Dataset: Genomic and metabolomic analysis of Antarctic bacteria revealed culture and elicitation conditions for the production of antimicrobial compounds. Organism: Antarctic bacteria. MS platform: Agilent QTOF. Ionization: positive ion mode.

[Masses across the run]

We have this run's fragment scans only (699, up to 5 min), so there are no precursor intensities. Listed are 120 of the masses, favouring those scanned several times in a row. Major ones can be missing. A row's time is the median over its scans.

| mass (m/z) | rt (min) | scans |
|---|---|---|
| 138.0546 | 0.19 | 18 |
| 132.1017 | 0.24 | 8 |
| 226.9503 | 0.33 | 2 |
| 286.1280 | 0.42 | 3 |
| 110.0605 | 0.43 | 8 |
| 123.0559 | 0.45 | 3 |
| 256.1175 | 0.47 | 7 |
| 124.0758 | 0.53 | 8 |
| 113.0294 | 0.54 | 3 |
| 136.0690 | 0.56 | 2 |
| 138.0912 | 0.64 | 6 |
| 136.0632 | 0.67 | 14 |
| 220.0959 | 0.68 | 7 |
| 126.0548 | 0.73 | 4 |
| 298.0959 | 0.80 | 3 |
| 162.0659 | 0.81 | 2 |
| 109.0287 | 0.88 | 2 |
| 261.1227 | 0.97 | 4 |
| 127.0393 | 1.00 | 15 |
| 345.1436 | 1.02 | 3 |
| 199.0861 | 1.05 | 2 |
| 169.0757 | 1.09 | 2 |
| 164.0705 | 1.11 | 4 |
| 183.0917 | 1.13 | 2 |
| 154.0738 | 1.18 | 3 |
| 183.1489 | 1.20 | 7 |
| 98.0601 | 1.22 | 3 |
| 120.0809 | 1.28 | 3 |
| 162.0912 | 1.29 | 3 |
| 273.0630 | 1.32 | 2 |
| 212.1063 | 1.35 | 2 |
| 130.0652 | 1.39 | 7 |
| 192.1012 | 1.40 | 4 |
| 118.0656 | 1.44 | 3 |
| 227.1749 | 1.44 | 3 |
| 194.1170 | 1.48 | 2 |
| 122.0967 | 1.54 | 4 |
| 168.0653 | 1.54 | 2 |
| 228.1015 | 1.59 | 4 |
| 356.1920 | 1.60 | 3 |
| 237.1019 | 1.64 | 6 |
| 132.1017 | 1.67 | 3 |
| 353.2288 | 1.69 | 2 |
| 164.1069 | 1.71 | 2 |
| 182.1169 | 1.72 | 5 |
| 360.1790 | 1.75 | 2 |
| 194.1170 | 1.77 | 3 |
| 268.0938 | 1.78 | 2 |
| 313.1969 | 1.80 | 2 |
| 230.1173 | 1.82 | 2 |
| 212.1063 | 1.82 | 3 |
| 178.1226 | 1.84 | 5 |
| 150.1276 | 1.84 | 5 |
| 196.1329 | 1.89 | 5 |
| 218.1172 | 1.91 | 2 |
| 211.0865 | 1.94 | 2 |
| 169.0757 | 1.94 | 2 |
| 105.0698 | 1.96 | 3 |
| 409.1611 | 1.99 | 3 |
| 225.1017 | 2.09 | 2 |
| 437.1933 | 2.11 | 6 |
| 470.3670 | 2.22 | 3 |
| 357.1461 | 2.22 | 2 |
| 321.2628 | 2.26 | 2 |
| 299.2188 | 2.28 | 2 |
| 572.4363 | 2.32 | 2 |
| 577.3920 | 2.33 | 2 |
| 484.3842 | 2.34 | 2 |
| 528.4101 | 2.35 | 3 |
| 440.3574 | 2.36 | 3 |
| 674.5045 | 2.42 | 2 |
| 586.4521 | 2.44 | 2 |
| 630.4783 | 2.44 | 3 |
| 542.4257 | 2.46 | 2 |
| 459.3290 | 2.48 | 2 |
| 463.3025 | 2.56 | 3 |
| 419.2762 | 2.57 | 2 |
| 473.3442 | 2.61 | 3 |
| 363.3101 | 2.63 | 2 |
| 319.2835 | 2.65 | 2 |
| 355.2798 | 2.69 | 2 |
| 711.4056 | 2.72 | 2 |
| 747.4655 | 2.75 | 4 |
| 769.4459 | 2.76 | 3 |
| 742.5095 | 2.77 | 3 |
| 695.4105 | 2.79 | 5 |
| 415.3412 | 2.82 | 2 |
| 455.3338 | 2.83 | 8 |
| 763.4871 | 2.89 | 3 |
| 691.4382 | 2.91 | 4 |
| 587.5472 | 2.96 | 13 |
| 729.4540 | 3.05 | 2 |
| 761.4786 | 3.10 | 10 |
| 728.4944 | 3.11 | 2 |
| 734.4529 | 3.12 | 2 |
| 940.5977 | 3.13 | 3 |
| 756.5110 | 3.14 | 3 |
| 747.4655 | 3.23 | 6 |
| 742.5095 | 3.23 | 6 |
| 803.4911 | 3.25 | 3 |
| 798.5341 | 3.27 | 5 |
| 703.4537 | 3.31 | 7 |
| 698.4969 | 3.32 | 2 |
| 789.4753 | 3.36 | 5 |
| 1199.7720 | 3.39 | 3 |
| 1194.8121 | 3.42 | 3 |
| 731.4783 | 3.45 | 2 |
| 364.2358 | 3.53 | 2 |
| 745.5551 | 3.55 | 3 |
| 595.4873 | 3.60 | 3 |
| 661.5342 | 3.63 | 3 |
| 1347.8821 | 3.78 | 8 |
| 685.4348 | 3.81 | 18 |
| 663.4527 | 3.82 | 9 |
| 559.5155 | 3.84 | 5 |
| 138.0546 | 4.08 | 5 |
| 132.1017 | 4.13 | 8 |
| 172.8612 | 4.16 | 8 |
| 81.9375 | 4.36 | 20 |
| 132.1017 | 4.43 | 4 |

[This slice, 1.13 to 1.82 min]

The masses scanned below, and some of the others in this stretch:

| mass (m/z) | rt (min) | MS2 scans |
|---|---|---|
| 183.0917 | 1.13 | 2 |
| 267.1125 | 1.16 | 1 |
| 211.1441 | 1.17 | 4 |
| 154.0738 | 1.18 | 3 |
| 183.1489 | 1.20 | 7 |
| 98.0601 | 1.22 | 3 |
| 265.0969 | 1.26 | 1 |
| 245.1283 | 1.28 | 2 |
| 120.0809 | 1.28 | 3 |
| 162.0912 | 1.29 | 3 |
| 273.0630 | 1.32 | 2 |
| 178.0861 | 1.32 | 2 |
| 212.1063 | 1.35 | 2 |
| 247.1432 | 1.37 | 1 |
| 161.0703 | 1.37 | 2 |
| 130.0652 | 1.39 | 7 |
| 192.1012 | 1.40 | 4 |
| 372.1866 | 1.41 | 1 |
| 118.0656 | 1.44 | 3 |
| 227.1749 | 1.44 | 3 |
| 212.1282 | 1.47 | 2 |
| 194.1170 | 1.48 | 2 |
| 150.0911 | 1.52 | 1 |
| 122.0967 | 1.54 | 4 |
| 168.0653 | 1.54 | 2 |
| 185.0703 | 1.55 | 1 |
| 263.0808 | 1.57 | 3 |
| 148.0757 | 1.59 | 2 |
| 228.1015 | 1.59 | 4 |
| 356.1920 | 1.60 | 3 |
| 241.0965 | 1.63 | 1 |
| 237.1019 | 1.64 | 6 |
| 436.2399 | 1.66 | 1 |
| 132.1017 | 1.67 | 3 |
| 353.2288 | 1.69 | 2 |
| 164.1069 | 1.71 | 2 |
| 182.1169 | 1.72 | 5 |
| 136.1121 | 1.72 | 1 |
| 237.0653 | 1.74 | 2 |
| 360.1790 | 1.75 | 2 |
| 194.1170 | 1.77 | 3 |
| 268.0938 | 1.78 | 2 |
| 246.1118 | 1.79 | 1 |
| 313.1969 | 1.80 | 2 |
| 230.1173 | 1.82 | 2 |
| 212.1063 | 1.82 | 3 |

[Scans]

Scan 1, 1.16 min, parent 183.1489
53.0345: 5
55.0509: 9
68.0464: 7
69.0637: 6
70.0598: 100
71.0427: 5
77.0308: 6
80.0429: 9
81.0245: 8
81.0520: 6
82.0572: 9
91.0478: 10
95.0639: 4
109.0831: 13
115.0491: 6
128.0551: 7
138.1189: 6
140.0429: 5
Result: Best ion formula, uncertain: C10H19N2O+. This scan alone may not settle the call. Much of the strong signal is not assigned to this ion.

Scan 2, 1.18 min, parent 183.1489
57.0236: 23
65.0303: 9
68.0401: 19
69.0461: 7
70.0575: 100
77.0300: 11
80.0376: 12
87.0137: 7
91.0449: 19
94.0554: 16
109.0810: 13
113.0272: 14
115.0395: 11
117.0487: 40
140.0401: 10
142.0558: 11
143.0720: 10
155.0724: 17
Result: The ion is C10H19N2O+. This scan alone may not settle the call. Much of the strong signal is not assigned to this ion.

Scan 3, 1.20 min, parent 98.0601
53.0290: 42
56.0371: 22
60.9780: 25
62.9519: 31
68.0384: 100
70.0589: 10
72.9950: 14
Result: The ion is C5H8NO+. This scan alone may not settle the call. Much of the strong signal is not assigned to this ion.

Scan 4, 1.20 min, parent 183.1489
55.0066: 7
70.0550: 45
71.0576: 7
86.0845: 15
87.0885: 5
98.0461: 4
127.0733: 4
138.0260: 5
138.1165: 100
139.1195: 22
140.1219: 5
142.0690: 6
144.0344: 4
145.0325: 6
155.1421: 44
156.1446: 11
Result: The ion is C10H19N2O+. This scan alone may not settle the call.

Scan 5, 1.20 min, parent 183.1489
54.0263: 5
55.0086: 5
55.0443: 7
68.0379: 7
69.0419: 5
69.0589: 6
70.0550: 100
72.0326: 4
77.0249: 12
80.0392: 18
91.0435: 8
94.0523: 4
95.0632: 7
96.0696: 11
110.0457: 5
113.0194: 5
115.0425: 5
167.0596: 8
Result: Best ion formula, uncertain: C10H19N2O+. This scan alone may not settle the call. Much of the strong signal is not assigned to this ion.

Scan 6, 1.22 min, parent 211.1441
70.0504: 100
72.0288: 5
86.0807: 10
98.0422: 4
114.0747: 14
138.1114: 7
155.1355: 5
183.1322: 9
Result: Best ion formula, uncertain: C11H19N2O2+. This scan alone may not settle the call. Much of the strong signal is not assigned to this ion.

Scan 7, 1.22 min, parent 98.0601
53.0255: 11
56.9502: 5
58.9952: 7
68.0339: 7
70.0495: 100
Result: Best ion formula, uncertain: C5H8NO+. This scan alone may not settle the call. Much of the strong signal is not assigned to this ion.

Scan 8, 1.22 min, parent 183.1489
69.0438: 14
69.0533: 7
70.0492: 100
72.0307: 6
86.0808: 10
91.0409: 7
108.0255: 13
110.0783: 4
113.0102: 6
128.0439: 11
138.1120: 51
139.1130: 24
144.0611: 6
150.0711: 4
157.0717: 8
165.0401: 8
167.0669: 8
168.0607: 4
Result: Best ion formula, uncertain: C10H19N2O+. This scan alone may not settle the call. Much of the strong signal is not assigned to this ion.

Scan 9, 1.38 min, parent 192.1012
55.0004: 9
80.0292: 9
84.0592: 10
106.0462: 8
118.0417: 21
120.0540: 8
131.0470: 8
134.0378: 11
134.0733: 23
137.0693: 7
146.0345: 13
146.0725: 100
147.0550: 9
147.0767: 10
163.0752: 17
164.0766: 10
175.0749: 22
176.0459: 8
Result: The ion is C11H14NO2+.
Peak assignments: 163.0752 = C10H11O2+ (loss of CH3N) | 175.0749 = C11H11O2+ (loss of NH3)

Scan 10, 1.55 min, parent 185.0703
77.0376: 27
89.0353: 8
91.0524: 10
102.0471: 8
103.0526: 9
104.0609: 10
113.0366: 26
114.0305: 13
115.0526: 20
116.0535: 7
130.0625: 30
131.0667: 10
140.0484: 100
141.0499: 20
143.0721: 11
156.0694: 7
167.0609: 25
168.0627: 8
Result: Ion C11H9N2O+, likely [M+H]+ of C11H8N2O; structure open.
Structure candidates for C11H8N2O [M+H]+, most likely first: Oc1nccc2c1[nH]c1ccccc12 5% | 2,9-dihydropyrido[3,4-b]indol-3-one, O=c1cc2c(c[nH]1)[nH]c1ccccc12 4% | 2,5-dihydropyrido[4,3-b]indol-1-one, O=c1[nH]ccc2[nH]c3ccccc3c12 3% | something else 88%
Peak assignments: 77.0376 = C6H5+ | 91.0524 = C7H7+ (loss of C4H2N2O) | 103.0526 = C8H7+ (loss of C3H2N2O) | 113.0366 = C9H5+ (loss of C2H4N2O) | 115.0526 = C9H7+ (loss of C2H2N2O) | 140.0484 = C10H6N+ (loss of CH3NO) | 167.0609 = C11H7N2+ (loss of H2O)

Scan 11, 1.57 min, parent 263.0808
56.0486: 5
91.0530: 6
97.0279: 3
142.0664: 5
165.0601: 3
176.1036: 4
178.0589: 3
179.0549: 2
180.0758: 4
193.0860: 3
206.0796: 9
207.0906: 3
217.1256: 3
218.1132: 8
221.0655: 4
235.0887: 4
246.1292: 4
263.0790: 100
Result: Best ion formula, uncertain: C14H12N2NaO2+. This ion alone may not settle the call.

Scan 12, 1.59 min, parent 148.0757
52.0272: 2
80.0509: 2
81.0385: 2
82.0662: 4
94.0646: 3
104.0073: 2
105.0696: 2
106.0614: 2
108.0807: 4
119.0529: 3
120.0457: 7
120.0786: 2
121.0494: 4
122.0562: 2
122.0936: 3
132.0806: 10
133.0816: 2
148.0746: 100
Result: Ion C9H10NO+, likely [M+H]+ of C9H9NO; structure open.

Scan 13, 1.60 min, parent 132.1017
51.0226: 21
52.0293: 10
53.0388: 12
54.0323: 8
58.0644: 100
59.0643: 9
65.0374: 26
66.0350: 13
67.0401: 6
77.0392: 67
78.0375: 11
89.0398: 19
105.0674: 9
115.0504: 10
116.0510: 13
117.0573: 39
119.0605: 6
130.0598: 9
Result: The ion is C6H14NO2+.
Peak assignments: 51.0226 = C4H3+ | 53.0388 = C4H5+ | 54.0323 = C3H4N+ | 58.0644 = C3H8N+ (loss of C3H6O2) | 65.0374 = C5H5+ | 66.0350 = C4H4N+

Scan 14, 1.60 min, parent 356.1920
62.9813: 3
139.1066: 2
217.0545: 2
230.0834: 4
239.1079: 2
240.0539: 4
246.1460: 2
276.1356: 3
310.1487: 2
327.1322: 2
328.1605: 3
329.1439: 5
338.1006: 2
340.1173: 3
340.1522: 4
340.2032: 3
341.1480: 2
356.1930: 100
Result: Losses from the precursor: C2H4 to 328.1605, C2H6O to 310.1487. No formula scored well. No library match.

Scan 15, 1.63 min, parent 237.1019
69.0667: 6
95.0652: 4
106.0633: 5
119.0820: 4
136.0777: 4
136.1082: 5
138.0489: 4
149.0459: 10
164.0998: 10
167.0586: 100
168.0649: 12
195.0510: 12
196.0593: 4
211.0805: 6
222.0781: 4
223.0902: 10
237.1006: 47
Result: Tentative formulas, best first: C15H13N2O+, score 0.54. Top candidate: [M+H]+ of C15H12N2O. If C15H13N2O+: fragments: 167.0586 C11H7N2+, 106.0633 C7H8N+. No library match.

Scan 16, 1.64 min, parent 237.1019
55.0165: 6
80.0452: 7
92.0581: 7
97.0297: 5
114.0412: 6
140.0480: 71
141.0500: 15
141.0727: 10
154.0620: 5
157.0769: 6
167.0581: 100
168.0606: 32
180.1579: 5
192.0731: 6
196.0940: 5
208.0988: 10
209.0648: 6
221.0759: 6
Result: Best ion formula, uncertain: C15H13N2O+.
Peak assignments: 55.0165 = C3H3O+ | 140.0480 = C10H6N+ (loss of C5H7NO) | 157.0769 = C10H9N2+ (loss of C5H4O) | 167.0581 = C11H7N2+ (loss of C4H6O)

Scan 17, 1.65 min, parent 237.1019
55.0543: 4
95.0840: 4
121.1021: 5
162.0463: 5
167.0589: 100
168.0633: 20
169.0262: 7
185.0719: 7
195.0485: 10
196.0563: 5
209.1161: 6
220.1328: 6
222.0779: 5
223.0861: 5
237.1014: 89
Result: Tentative formulas, best first: C15H13N2O+, score 0.93. Top candidate: [M+H]+ of C15H12N2O. If C15H13N2O+: assigned ions: 223.0861 C14H11N2O+, 185.0719 C11H9N2O+, 167.0589 C11H7N2+, 55.0543 C4H7+. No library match.

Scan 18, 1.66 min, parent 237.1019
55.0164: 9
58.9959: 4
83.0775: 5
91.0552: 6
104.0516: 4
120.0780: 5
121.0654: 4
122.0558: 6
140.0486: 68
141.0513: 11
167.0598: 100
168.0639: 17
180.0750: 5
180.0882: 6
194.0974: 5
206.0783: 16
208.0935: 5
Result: Tentative formulas, best first: C15H13N2O+, score 0.65. Top candidate: [M+H]+ of C15H12N2O. If C15H13N2O+: fragments: 194.0974 C14H12N+, 167.0598 C11H7N2+, 140.0486 C10H6N+, 121.0654 C8H9O+, 91.0552 C7H7+, 55.0164 C3H3O+. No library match.

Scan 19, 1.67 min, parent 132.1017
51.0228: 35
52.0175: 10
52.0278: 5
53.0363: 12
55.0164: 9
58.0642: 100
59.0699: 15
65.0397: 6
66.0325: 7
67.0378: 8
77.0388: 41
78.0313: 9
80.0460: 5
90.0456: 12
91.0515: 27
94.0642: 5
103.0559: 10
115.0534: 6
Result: The ion is C6H14NO2+. This scan alone may not settle the call.
Peak assignments: 51.0228 = C4H3+ | 52.0175 = C3H2N+ | 55.0164 = C3H3O+ | 58.0642 = C3H8N+ (loss of C3H6O2) | 65.0397 = C5H5+ | 66.0325 = C4H4N+

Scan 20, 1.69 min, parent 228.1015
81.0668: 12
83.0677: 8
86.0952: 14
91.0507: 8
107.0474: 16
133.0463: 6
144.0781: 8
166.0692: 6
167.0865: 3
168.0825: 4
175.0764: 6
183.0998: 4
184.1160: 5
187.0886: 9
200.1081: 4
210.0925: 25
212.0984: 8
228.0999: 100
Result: Ion C14H14NO2+, likely [M+H]+ of C14H13NO2; structure open.

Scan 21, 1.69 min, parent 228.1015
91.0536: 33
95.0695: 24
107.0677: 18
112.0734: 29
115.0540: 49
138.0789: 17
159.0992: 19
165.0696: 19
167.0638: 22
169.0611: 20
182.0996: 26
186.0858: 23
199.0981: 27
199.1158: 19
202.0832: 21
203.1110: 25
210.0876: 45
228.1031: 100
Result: Best ion formula, uncertain: C14H14NO2+. Much of the strong signal is not assigned to this ion.

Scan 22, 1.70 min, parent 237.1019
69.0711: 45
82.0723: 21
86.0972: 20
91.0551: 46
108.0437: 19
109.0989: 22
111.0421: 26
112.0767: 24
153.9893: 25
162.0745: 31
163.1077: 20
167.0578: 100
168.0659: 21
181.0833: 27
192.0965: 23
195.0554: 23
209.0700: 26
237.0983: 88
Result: Losses from the precursor: C2H4 to 209.0700, C3H6 to 195.0554. By mass alone: 112.0767 C6H10NO+, 86.0972 C5H12N+, 69.0711 C5H9+. No formula scored well. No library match.

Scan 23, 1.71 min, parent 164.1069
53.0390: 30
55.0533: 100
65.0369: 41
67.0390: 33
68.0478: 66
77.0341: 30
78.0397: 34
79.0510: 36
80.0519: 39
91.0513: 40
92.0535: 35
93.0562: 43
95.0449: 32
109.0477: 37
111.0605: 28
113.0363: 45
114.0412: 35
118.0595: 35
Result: Ion C10H14NO+, likely [M+H]+ of C10H13NO; structure open. Much of the strong signal is not assigned to this ion.

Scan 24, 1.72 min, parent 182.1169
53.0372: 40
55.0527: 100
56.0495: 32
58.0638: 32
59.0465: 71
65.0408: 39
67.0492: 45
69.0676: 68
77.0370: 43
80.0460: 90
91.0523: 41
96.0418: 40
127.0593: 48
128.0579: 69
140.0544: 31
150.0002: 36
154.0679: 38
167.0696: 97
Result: Ion C10H16NO2+, likely [M+H]+ of C10H15NO2; structure open. Much of the strong signal is not assigned to this ion.

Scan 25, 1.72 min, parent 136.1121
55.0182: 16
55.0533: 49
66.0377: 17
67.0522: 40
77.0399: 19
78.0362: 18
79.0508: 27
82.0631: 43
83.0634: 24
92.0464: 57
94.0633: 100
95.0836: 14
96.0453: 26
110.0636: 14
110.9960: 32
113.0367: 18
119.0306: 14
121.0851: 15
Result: Best ion formula, uncertain: C9H14N+. Much of the strong signal is not assigned to this ion.

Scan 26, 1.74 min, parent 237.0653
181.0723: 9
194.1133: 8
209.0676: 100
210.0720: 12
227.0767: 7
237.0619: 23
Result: The ion is C14H9N2O2+. This scan alone may not settle the call.

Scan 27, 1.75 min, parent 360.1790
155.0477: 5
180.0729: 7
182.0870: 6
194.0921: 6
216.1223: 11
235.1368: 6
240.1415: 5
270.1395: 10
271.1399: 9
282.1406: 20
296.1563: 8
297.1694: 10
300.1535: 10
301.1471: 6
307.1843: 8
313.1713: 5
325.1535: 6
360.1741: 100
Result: No formula scored well. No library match.

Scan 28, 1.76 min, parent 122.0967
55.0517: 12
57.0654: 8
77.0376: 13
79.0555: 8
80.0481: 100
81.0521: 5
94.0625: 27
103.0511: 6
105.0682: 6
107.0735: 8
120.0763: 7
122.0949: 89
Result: Ion C8H12N+, likely [M+H]+ of C8H11N; structure open. This scan alone may not settle the call.
Peak assignments: 77.0376 = C6H5+ (loss of C2H7N) | 79.0555 = C6H7+ (loss of C2H5N) | 80.0481 = C5H6N+ (loss of C3H6) | 105.0682 = C8H9+ (loss of NH3) | 122.0949 = precursor

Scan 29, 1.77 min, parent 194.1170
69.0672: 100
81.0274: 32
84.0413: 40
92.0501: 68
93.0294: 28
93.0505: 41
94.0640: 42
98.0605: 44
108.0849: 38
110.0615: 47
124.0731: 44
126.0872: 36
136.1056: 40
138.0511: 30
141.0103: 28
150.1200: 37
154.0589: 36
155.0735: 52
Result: Best ion formula, uncertain: C11H16NO2+. Much of the strong signal is not assigned to this ion.

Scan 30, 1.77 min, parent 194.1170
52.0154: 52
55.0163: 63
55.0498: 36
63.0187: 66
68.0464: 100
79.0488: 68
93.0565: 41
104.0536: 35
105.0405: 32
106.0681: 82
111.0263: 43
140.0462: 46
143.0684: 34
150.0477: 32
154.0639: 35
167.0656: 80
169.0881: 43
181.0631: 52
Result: Best ion formula, uncertain: C11H16NO2+. Much of the strong signal is not assigned to this ion.

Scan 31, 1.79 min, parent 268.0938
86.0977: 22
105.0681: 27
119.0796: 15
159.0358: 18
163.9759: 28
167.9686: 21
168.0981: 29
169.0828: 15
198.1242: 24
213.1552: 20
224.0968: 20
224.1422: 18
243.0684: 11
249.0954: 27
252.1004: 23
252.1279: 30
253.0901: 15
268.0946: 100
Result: Best ion formula, uncertain: C14H15NNaO3+. This ion alone may not settle the call. Much of the strong signal is not assigned to this ion.

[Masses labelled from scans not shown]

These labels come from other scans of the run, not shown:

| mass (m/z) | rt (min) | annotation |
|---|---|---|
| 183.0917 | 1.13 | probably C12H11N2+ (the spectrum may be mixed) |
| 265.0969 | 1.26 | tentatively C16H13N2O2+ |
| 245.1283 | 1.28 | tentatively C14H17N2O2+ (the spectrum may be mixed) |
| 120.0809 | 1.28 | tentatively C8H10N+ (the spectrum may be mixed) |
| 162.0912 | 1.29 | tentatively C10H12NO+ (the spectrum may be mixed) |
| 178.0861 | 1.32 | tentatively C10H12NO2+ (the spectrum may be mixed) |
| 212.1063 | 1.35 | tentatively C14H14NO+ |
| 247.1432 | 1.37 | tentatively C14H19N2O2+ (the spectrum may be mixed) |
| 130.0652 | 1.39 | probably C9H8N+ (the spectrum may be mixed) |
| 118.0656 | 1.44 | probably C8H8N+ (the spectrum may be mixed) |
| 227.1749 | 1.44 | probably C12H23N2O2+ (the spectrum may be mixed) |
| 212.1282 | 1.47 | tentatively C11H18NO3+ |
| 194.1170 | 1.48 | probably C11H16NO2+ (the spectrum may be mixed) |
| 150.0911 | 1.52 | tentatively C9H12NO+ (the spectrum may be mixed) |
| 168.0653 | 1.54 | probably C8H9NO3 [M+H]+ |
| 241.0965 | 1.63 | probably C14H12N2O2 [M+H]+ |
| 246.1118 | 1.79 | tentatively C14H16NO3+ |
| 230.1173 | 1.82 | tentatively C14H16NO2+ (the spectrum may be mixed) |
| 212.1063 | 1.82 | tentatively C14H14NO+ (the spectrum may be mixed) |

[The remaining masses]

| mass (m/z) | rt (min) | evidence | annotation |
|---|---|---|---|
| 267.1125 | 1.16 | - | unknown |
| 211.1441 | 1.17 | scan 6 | tentatively C11H19N2O2+ (the spectrum may be mixed) |
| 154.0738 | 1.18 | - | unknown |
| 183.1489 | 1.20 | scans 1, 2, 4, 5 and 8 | tentatively C10H19N2O+ (the spectrum may be mixed) |
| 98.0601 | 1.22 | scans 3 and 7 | probably C5H8NO+ (the spectrum may be mixed) |
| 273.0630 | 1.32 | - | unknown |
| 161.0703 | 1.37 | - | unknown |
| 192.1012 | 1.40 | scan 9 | C11H14NO2+ |
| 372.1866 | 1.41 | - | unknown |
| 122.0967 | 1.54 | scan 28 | probably C8H11N [M+H]+ |
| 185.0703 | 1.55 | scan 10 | probably C11H8N2O [M+H]+ |
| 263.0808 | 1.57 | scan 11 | tentatively C14H12N2NaO2+ |
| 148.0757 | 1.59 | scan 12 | probably C9H9NO [M+H]+ |
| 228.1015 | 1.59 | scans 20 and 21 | probably C14H13NO2 [M+H]+ |
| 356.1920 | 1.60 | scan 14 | unknown |
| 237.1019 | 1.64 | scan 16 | tentatively C15H13N2O+ |
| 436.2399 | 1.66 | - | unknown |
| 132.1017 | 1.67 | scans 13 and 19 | C6H14NO2+ |
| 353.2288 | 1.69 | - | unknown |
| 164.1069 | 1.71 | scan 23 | probably C10H13NO [M+H]+ (the spectrum may be mixed) |
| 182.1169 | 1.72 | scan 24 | probably C10H15NO2 [M+H]+ (the spectrum may be mixed) |
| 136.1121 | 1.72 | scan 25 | tentatively C9H14N+ (the spectrum may be mixed) |
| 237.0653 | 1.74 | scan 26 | probably C14H9N2O2+ |
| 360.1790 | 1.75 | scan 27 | unknown |
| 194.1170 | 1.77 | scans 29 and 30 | tentatively C11H16NO2+ (the spectrum may be mixed) |
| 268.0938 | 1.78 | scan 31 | tentatively C14H15NNaO3+ (the spectrum may be mixed) |
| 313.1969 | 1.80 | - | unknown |